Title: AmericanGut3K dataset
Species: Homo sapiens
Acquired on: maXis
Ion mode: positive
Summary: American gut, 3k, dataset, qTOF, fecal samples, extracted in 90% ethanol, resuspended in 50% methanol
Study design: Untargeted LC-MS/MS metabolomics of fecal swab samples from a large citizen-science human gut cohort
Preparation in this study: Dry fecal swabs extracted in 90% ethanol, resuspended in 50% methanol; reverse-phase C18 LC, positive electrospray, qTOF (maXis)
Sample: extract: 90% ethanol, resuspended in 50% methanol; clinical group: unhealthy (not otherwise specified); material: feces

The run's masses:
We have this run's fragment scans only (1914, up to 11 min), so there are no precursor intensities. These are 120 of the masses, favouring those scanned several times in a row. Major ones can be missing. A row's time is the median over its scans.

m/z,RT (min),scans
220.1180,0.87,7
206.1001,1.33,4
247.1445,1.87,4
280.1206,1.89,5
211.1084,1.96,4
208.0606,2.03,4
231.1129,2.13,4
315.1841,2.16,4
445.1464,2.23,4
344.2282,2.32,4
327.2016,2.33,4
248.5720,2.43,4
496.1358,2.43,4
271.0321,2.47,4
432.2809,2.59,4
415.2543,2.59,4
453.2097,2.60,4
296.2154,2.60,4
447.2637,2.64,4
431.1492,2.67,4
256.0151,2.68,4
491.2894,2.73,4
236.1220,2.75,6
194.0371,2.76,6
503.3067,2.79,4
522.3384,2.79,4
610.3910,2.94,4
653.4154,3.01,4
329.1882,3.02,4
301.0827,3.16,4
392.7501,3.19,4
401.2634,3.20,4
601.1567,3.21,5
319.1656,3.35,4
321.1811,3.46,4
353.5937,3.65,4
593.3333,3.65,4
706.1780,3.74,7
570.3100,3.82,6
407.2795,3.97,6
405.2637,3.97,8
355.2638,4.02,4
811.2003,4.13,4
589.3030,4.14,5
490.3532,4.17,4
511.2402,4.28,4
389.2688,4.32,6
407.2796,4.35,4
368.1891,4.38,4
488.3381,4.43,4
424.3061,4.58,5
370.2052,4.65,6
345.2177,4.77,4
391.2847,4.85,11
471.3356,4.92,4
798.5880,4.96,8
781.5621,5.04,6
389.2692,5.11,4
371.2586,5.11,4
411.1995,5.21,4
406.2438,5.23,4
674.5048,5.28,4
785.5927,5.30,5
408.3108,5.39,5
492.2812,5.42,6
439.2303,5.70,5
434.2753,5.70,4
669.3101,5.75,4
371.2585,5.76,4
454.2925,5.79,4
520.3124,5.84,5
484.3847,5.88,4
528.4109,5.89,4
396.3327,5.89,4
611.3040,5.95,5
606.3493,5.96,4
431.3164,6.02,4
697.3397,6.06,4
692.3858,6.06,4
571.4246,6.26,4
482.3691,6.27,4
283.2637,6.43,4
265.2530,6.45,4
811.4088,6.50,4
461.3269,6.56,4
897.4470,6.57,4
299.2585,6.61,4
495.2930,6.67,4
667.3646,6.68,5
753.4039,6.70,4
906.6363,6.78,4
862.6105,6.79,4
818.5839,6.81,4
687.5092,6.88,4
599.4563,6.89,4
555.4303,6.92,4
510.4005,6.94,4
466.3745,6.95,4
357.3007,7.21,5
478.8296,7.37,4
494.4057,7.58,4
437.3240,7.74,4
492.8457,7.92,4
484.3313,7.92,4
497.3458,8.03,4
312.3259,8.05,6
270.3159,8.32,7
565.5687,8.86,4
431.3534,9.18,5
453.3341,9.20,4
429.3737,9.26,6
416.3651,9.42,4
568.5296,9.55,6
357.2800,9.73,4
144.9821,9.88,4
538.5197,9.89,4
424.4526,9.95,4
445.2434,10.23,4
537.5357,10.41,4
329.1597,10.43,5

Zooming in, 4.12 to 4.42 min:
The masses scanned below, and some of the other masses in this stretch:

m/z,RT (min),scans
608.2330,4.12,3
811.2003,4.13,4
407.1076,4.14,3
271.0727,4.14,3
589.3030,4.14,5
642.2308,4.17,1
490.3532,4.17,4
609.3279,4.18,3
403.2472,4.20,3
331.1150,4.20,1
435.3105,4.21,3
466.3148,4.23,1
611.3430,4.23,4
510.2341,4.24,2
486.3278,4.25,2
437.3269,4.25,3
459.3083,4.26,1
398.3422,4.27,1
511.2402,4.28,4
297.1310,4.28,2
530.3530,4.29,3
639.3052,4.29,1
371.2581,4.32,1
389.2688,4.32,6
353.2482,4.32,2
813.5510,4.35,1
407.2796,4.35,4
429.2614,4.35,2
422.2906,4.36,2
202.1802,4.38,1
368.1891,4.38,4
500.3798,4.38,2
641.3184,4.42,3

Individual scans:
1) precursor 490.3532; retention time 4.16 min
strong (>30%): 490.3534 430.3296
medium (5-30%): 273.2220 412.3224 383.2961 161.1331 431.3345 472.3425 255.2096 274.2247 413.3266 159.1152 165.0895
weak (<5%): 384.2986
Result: Likely formula C29H47NO5 ([M+H]+, ion C29H48NO5+). Class: Steroids and steroid derivatives.
Peaks:
  490.3534 = C29H48NO5+ precursor
  472.3425 = C29H46NO4+
  430.3296 = C27H44NO3+
  412.3224 = C27H42NO2+
  383.2961 = C26H39O2+
  273.2220 = C19H29O+
  255.2096 = C19H27+
  161.1331 = C12H17+
Ranked candidates for C29H47NO5 [M+H]+:
  CC(=O)OC1CC(CO)CNC12OC1CC3C4CCC5CC(O)CCC5(C)C4CCC3(C)C1C2C (in silico): 0.15
  CC(=O)OC1CCC2(C)C(CCC3C2CCC2(C)C3CC3OC4(NCC(CO)CC4O)C(C)C32)C1 (in silico): 0.03
  other: 0.82

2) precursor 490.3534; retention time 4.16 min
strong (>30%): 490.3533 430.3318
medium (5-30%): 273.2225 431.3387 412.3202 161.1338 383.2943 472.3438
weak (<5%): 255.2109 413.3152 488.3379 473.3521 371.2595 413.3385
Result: The ion is C29H48NO5+. Class: Steroids and steroid derivatives.
Peaks:
  490.3533 = C29H48NO5+ precursor
  472.3438 = C29H46NO4+
  431.3387 = C27H45NO3+•
  430.3318 = C27H44NO3+
  413.3385 = C28H45O2+
  412.3202 = C27H42NO2+
  383.2943 = C26H39O2+
  273.2225 = C19H29O+
  255.2109 = C19H27+

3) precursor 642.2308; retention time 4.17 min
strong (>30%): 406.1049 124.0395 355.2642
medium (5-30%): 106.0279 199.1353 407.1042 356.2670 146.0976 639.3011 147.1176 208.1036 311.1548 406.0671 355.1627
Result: By mass alone: 147.1176 C11H15+, 124.0395 C6H6NO2+. No confident formula. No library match.

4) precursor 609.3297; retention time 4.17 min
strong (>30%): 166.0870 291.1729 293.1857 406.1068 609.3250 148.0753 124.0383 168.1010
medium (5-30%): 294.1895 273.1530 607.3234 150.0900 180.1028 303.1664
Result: Likely formula C33H44N4O7 ([M+H]+, ion C33H45N4O7+).
Peaks:
  303.1664 = C12H23N4O5+
  293.1857 = C16H25N2O3+
  291.1729 = C21H23O+
  168.1010 = C9H14NO2+
  148.0753 = C9H10NO+
  124.0383 = C6H6NO2+

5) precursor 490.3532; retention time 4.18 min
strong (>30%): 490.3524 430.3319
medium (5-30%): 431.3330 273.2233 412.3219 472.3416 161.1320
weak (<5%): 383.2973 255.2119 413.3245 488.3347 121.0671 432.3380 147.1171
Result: Likely formula C29H47NO5 ([M+H]+, ion C29H48NO5+). Class: Steroids and steroid derivatives.
Peaks:
  490.3524 = C29H48NO5+ precursor
  472.3416 = C29H46NO4+
  430.3319 = C27H44NO3+
  412.3219 = C27H42NO2+
  161.1320 = C12H17+
  147.1171 = C11H15+
Ranked candidates for C29H47NO5 [M+H]+:
  CC(=O)OC1CC(CO)CNC12OC1CC3C4CCC5CC(O)CCC5(C)C4CCC3(C)C1C2C (in silico): 0.15
  CC(=O)OC1CCC2(C)C(CCC3C2CCC2(C)C3CC3OC4(NCC(CO)CC4O)C(C)C32)C1 (in silico): 0.03
  other: 0.82

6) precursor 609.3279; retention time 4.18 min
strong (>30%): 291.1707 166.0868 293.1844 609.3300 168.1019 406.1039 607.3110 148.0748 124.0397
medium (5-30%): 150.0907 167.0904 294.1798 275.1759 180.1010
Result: Likely formula C33H44N4O7 ([M+H]+, ion C33H45N4O7+).
Peaks:
  609.3300 = C33H45N4O7+ precursor
  406.1039 = C23H18O7+•
  294.1798 = C15H24N3O3+
  293.1844 = C16H25N2O3+
  291.1707 = C16H23N2O3+
  275.1759 = C16H23N2O2+
  180.1010 = C10H14NO2+
  168.1019 = C9H14NO2+
  166.0868 = C9H12NO2+
  150.0907 = C9H12NO+
  148.0748 = C9H10NO+
  124.0397 = C6H6NO2+

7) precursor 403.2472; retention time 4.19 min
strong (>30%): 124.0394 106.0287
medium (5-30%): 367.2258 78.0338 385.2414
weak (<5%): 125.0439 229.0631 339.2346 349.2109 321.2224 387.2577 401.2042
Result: The ion is C24H35O5+. A better scan would help confirm this. Some main peaks are unassigned, so the spectrum may be mixed.

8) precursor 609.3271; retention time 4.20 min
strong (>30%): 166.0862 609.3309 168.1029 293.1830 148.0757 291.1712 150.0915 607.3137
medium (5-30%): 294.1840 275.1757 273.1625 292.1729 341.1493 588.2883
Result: Likely formula C33H44N4O7 ([M+H]+, ion C33H45N4O7+).
Peaks:
  609.3309 = C33H45N4O7+ precursor
  341.1493 = C19H21N2O4+
  291.1712 = C16H23N2O3+
  275.1757 = C16H23N2O2+
  273.1625 = C21H21+
  166.0862 = C9H12NO2+
  150.0915 = C9H12NO+
  148.0757 = C9H10NO+

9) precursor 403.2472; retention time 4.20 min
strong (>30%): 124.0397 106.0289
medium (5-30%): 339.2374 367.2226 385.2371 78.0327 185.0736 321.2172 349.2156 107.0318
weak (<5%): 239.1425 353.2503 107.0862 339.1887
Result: The ion is C24H35O5+. A better scan would help confirm this. Some main peaks are unassigned, so the spectrum may be mixed.

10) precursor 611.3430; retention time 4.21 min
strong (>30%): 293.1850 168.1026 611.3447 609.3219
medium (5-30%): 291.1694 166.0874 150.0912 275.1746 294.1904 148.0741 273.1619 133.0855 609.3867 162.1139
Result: Likely formula C33H46N4O7 ([M+H]+, ion C33H47N4O7+).
Peaks:
  611.3447 = C33H47N4O7+ precursor
  293.1850 = C16H25N2O3+
  291.1694 = C16H23N2O3+
  275.1746 = C16H23N2O2+
  273.1619 = C21H21+
  168.1026 = C9H14NO2+
  150.0912 = C9H12NO+
  148.0741 = C7H8N4+•

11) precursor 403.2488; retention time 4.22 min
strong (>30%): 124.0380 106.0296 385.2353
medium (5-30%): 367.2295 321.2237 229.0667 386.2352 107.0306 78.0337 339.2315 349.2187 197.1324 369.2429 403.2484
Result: The ion is C24H35O5+. A better scan would help confirm this.

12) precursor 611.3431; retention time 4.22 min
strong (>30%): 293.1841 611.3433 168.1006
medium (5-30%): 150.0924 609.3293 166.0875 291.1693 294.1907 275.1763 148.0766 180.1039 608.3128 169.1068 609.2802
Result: Likely formula C33H46N4O7 ([M+H]+, ion C33H47N4O7+).
Peaks:
  611.3433 = C33H47N4O7+ precursor
  294.1907 = C13H28NO6+
  293.1841 = C16H25N2O3+
  291.1693 = C16H23N2O3+
  275.1763 = C16H23N2O2+
  168.1006 = C9H14NO2+

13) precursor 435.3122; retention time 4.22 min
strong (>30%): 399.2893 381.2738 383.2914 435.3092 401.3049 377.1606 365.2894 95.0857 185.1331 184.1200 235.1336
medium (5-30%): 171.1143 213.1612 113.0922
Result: Best ion formula, uncertain: C26H43O5+. A better scan would help confirm this.

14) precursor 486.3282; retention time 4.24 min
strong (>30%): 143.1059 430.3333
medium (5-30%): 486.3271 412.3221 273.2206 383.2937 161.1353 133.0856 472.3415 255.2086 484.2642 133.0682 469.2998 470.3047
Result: [M+NH4]+ of C22H44O10; best candidate, uncertain: CCCCCC(=O)OCCOCCOCCOCCOCCOCCOCCOCCO.

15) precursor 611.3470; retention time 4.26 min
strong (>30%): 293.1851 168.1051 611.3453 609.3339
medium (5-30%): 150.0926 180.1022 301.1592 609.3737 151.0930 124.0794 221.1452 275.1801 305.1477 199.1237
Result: Best ion formula, uncertain: C33H47N4O7+. A better scan would help confirm this.
Peaks:
  611.3453 = C33H47N4O7+ precursor
  305.1477 = C16H21N2O4+
  301.1592 = C22H21O+
  293.1851 = C16H25N2O3+
  275.1801 = C21H23+
  199.1237 = C13H15N2+
  180.1022 = C10H14NO2+

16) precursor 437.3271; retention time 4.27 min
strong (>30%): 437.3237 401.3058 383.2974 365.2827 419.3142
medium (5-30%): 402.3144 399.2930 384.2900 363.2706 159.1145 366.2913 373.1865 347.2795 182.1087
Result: Best ion formula, uncertain: C26H45O5+. Class: Steroids and steroid derivatives.
Peaks:
  437.3237 = C26H45O5+ precursor
  419.3142 = C26H43O4+
  402.3144 = C26H42O3+•
  401.3058 = C26H41O3+
  366.2913 = C26H38O+•
  365.2827 = C26H37O+
  347.2795 = C19H39O5+
  182.1087 = C14H14+•
Ranked candidates for C26H44O5 [M+H]+:
  CCC1C(O)C2C3CCC(C(C)CCC(=O)O)C3(C)CC(O)C2C2(C)CCC(O)CC12: 0.20
  CCOC(=O)CCC(C)C1CCC2C3C(O)C(O)C4CC(O)CCC4(C)C3CCC12C: 0.12
  CC(CC(C)C1CCC2C3C(O)C(C)C4CC(O)CCC4(C)C3CC(O)C12C)C(=O)O: 0.05
  COC(=O)C(C)CC(C)C1CCC2C3C(O)C(O)C4CC(O)CCC4(C)C3CCC12C: 0.03
  Dihomocholic acid, CC(CCCCC(=O)O)C1CCC2C3C(O)CC4CC(O)CCC4(C)C3CC(O)C12C: 0.03
  other: 0.57

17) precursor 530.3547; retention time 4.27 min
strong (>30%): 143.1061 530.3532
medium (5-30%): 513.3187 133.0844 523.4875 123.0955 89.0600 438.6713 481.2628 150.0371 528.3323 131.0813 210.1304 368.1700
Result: [M+NH4]+ of C24H48O11; best candidate, uncertain: CCCCCC(=O)OCCOCCOCCOCCOCCOCCOCCOCCOCCO. A better scan would help confirm this.
Peaks:
  530.3532 = C24H52NO11+ precursor
  143.1061 = C8H15O2+
  89.0600 = C4H9O2+
Ranked candidates for C24H48O11 [M+NH4]+:
  CCCCCC(=O)OCCOCCOCCOCCOCCOCCOCCOCCOCCO: 0.67
  other: 0.33

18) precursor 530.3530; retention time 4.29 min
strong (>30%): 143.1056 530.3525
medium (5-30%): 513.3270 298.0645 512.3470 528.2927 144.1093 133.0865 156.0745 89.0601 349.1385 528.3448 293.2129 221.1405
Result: Best ion formula, uncertain: C24H52NO11+.
Peaks:
  530.3525 = C24H52NO11+ precursor
  513.3270 = C24H49O11+
  143.1056 = C8H15O2+
  133.0865 = C6H13O3+
  89.0601 = C4H9O2+

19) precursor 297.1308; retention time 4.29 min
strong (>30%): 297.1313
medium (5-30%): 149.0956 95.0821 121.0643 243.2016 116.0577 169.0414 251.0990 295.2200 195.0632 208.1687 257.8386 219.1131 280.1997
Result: Best ion formula, uncertain: C13H22NaO6+. A better scan would help confirm this.

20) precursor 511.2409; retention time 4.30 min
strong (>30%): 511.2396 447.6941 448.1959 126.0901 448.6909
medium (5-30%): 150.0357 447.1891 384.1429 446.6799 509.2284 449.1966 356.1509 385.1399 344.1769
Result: No confident formula. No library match.

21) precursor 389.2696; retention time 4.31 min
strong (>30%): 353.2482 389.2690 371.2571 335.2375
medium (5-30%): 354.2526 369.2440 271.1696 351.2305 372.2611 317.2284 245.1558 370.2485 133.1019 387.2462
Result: The ion is C24H37O4+. Class: Steroids and steroid derivatives.
Peaks:
  389.2690 = C24H37O4+ precursor
  371.2571 = C24H35O3+
  370.2485 = C24H34O3+•
  353.2482 = C24H33O2+
  335.2375 = C24H31O+
  271.1696 = C18H23O2+
  133.1019 = C10H13+

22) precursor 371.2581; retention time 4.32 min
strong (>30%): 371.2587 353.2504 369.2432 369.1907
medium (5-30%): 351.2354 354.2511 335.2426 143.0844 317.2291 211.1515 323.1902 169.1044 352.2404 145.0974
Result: The ion is C24H35O3+.

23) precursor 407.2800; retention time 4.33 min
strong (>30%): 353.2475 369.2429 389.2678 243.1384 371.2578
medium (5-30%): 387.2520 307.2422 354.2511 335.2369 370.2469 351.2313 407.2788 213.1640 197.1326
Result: The ion is C24H39O5+. Class: Steroids and steroid derivatives.
Peaks:
  407.2788 = C24H39O5+ precursor
  389.2678 = C24H37O4+
  371.2578 = C24H35O3+
  353.2475 = C24H33O2+
  335.2369 = C24H31O+
  307.2422 = C23H31+
  213.1640 = C16H21+
  197.1326 = C15H17+

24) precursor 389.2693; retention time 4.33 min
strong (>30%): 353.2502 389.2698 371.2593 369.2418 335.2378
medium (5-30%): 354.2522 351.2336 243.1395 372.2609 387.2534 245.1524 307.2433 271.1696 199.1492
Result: The ion is C24H37O4+.

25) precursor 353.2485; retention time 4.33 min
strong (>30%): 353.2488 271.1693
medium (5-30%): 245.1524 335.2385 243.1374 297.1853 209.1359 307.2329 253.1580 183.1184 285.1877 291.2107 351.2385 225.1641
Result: Best ion formula, uncertain: C24H33O2+. May be an in-source fragment.

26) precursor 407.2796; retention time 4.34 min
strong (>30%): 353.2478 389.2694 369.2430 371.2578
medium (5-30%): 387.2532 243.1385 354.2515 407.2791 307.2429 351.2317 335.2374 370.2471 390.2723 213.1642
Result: The ion is C24H39O5+. Class: Steroids and steroid derivatives.
Peaks:
  407.2791 = C24H39O5+ precursor
  389.2694 = C24H37O4+
  371.2578 = C24H35O3+
  353.2478 = C24H33O2+
  335.2374 = C24H31O+
  307.2429 = C23H31+
  213.1642 = C16H21+

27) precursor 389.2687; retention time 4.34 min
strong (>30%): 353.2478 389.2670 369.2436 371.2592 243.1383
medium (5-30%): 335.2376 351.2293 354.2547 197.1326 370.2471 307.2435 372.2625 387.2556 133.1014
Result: The ion is C24H37O4+. Class: Steroids and steroid derivatives.
Peaks:
  389.2670 = C24H37O4+ precursor
  371.2592 = C24H35O3+
  354.2547 = C24H34O2+•
  353.2478 = C24H33O2+
  335.2376 = C24H31O+
  243.1383 = C16H19O2+
  197.1326 = C15H17+
  133.1014 = C10H13+

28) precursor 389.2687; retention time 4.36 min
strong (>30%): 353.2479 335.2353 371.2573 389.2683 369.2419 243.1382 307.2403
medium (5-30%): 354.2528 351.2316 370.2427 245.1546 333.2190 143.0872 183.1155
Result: The ion is C24H37O4+. Class: Steroids and steroid derivatives.
Peaks:
  389.2683 = C24H37O4+ precursor
  371.2573 = C24H35O3+
  353.2479 = C24H33O2+
  335.2353 = C24H31O+
  307.2403 = C23H31+
  245.1546 = C16H21O2+
  243.1382 = C16H19O2+
  183.1155 = C14H15+

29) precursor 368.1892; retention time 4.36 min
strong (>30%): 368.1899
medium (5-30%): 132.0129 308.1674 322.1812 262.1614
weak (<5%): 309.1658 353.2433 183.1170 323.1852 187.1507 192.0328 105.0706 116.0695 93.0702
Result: Likely formula C19H29NO4S ([M+H]+, ion C19H30NO4S+). A better scan would help confirm this.
Peaks:
  368.1899 = C19H30NO4S+ precursor
  322.1812 = C18H28NO2S+
  308.1674 = C17H26NO2S+
  262.1614 = C16H24NS+
  192.0328 = C6H10NO4S+
  187.1507 = C11H23S+
  183.1170 = C14H15+
  116.0695 = C5H10NO2+
  105.0706 = C8H9+
  93.0702 = C7H9+

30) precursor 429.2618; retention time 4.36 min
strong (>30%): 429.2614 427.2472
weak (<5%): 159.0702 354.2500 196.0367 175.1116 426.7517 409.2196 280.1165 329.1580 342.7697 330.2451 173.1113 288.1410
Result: The ion is C24H38NaO5+. A better scan would help confirm this.

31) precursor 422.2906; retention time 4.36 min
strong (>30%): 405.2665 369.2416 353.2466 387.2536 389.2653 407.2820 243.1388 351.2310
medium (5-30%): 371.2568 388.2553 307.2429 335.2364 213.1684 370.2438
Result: The ion is C24H40NO5+.

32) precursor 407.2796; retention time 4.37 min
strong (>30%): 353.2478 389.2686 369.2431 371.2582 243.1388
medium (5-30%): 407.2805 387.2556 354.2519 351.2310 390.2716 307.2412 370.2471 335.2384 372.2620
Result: The ion is C24H39O5+. Class: Steroids and steroid derivatives.
Peaks:
  407.2805 = C24H39O5+ precursor
  389.2686 = C24H37O4+
  371.2582 = C24H35O3+
  353.2478 = C24H33O2+
  335.2384 = C24H31O+
  307.2412 = C23H31+

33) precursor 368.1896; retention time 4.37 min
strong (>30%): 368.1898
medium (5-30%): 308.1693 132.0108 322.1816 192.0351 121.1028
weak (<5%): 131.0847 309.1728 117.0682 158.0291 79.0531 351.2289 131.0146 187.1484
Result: The ion is C19H30NO4S+. A better scan would help confirm this.

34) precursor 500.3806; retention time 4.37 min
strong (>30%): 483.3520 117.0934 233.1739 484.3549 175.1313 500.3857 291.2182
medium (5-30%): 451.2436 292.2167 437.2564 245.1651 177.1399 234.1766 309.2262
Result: [M+NH4]+ of C24H50O9; a weak lead is PPG (8), CC(O)COC(C)COC(C)COC(C)COC(C)COC(C)COC(C)COC(C)CO or something close to it. Some main peaks are unassigned, so the spectrum may be mixed.

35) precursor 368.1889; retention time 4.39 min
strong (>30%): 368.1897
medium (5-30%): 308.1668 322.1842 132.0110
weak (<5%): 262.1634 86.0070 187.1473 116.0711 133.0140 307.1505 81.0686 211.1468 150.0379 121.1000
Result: Likely formula C19H29NO4S ([M+H]+, ion C19H30NO4S+).
Peaks:
  368.1897 = C19H30NO4S+ precursor
  322.1842 = C18H28NO2S+
  308.1668 = C17H26NO2S+
  262.1634 = C16H24NS+
  211.1468 = C16H19+
  187.1473 = C14H19+
  150.0379 = C8H8NS+
  132.0110 = C4H6NO2S+
  121.1000 = C9H13+
  116.0711 = C5H10NO2+

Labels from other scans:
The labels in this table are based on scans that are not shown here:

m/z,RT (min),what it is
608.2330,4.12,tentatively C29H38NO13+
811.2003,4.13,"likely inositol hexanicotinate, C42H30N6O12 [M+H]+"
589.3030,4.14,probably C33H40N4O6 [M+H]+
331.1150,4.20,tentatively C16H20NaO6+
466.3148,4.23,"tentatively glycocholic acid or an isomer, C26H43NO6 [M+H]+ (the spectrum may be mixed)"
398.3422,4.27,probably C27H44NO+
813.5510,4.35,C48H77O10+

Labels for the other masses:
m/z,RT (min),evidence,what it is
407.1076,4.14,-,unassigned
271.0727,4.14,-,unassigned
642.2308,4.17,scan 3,unassigned
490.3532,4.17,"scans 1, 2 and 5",probably C29H47NO5 [M+H]+
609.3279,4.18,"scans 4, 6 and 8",probably C33H44N4O7 [M+H]+
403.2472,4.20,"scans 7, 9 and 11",probably C24H35O5+ (the spectrum may be mixed)
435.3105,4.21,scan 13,tentatively C26H43O5+
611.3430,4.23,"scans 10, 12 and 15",probably C33H46N4O7 [M+H]+
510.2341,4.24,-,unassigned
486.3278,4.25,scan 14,"tentatively CCCCCC(=O)OCCOCCOCCOCCOCCOCCOCCOCCO, C22H44O10 [M+NH4]+, usually a lab contaminant"
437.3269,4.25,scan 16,tentatively C26H45O5+
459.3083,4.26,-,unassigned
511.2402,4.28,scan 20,unassigned
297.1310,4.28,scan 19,tentatively C13H22NaO6+
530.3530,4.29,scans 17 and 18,"tentatively CCCCCC(=O)OCCOCCOCCOCCOCCOCCOCCOCCOCCO, C24H48O11 [M+NH4]+, usually a lab contaminant"
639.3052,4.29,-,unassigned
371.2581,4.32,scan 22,probably C24H35O3+
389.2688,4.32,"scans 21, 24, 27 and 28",C24H37O4+
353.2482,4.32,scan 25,tentatively C24H33O2+
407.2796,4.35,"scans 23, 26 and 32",C24H39O5+
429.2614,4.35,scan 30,probably C24H38NaO5+
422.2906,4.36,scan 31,probably C24H40NO5+
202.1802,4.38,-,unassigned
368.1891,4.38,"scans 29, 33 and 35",probably C19H29NO4S [M+H]+
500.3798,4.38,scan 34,"tentatively PPG (8) or an isomer, C24H50O9 [M+NH4]+ (the spectrum may be mixed), usually a lab contaminant"
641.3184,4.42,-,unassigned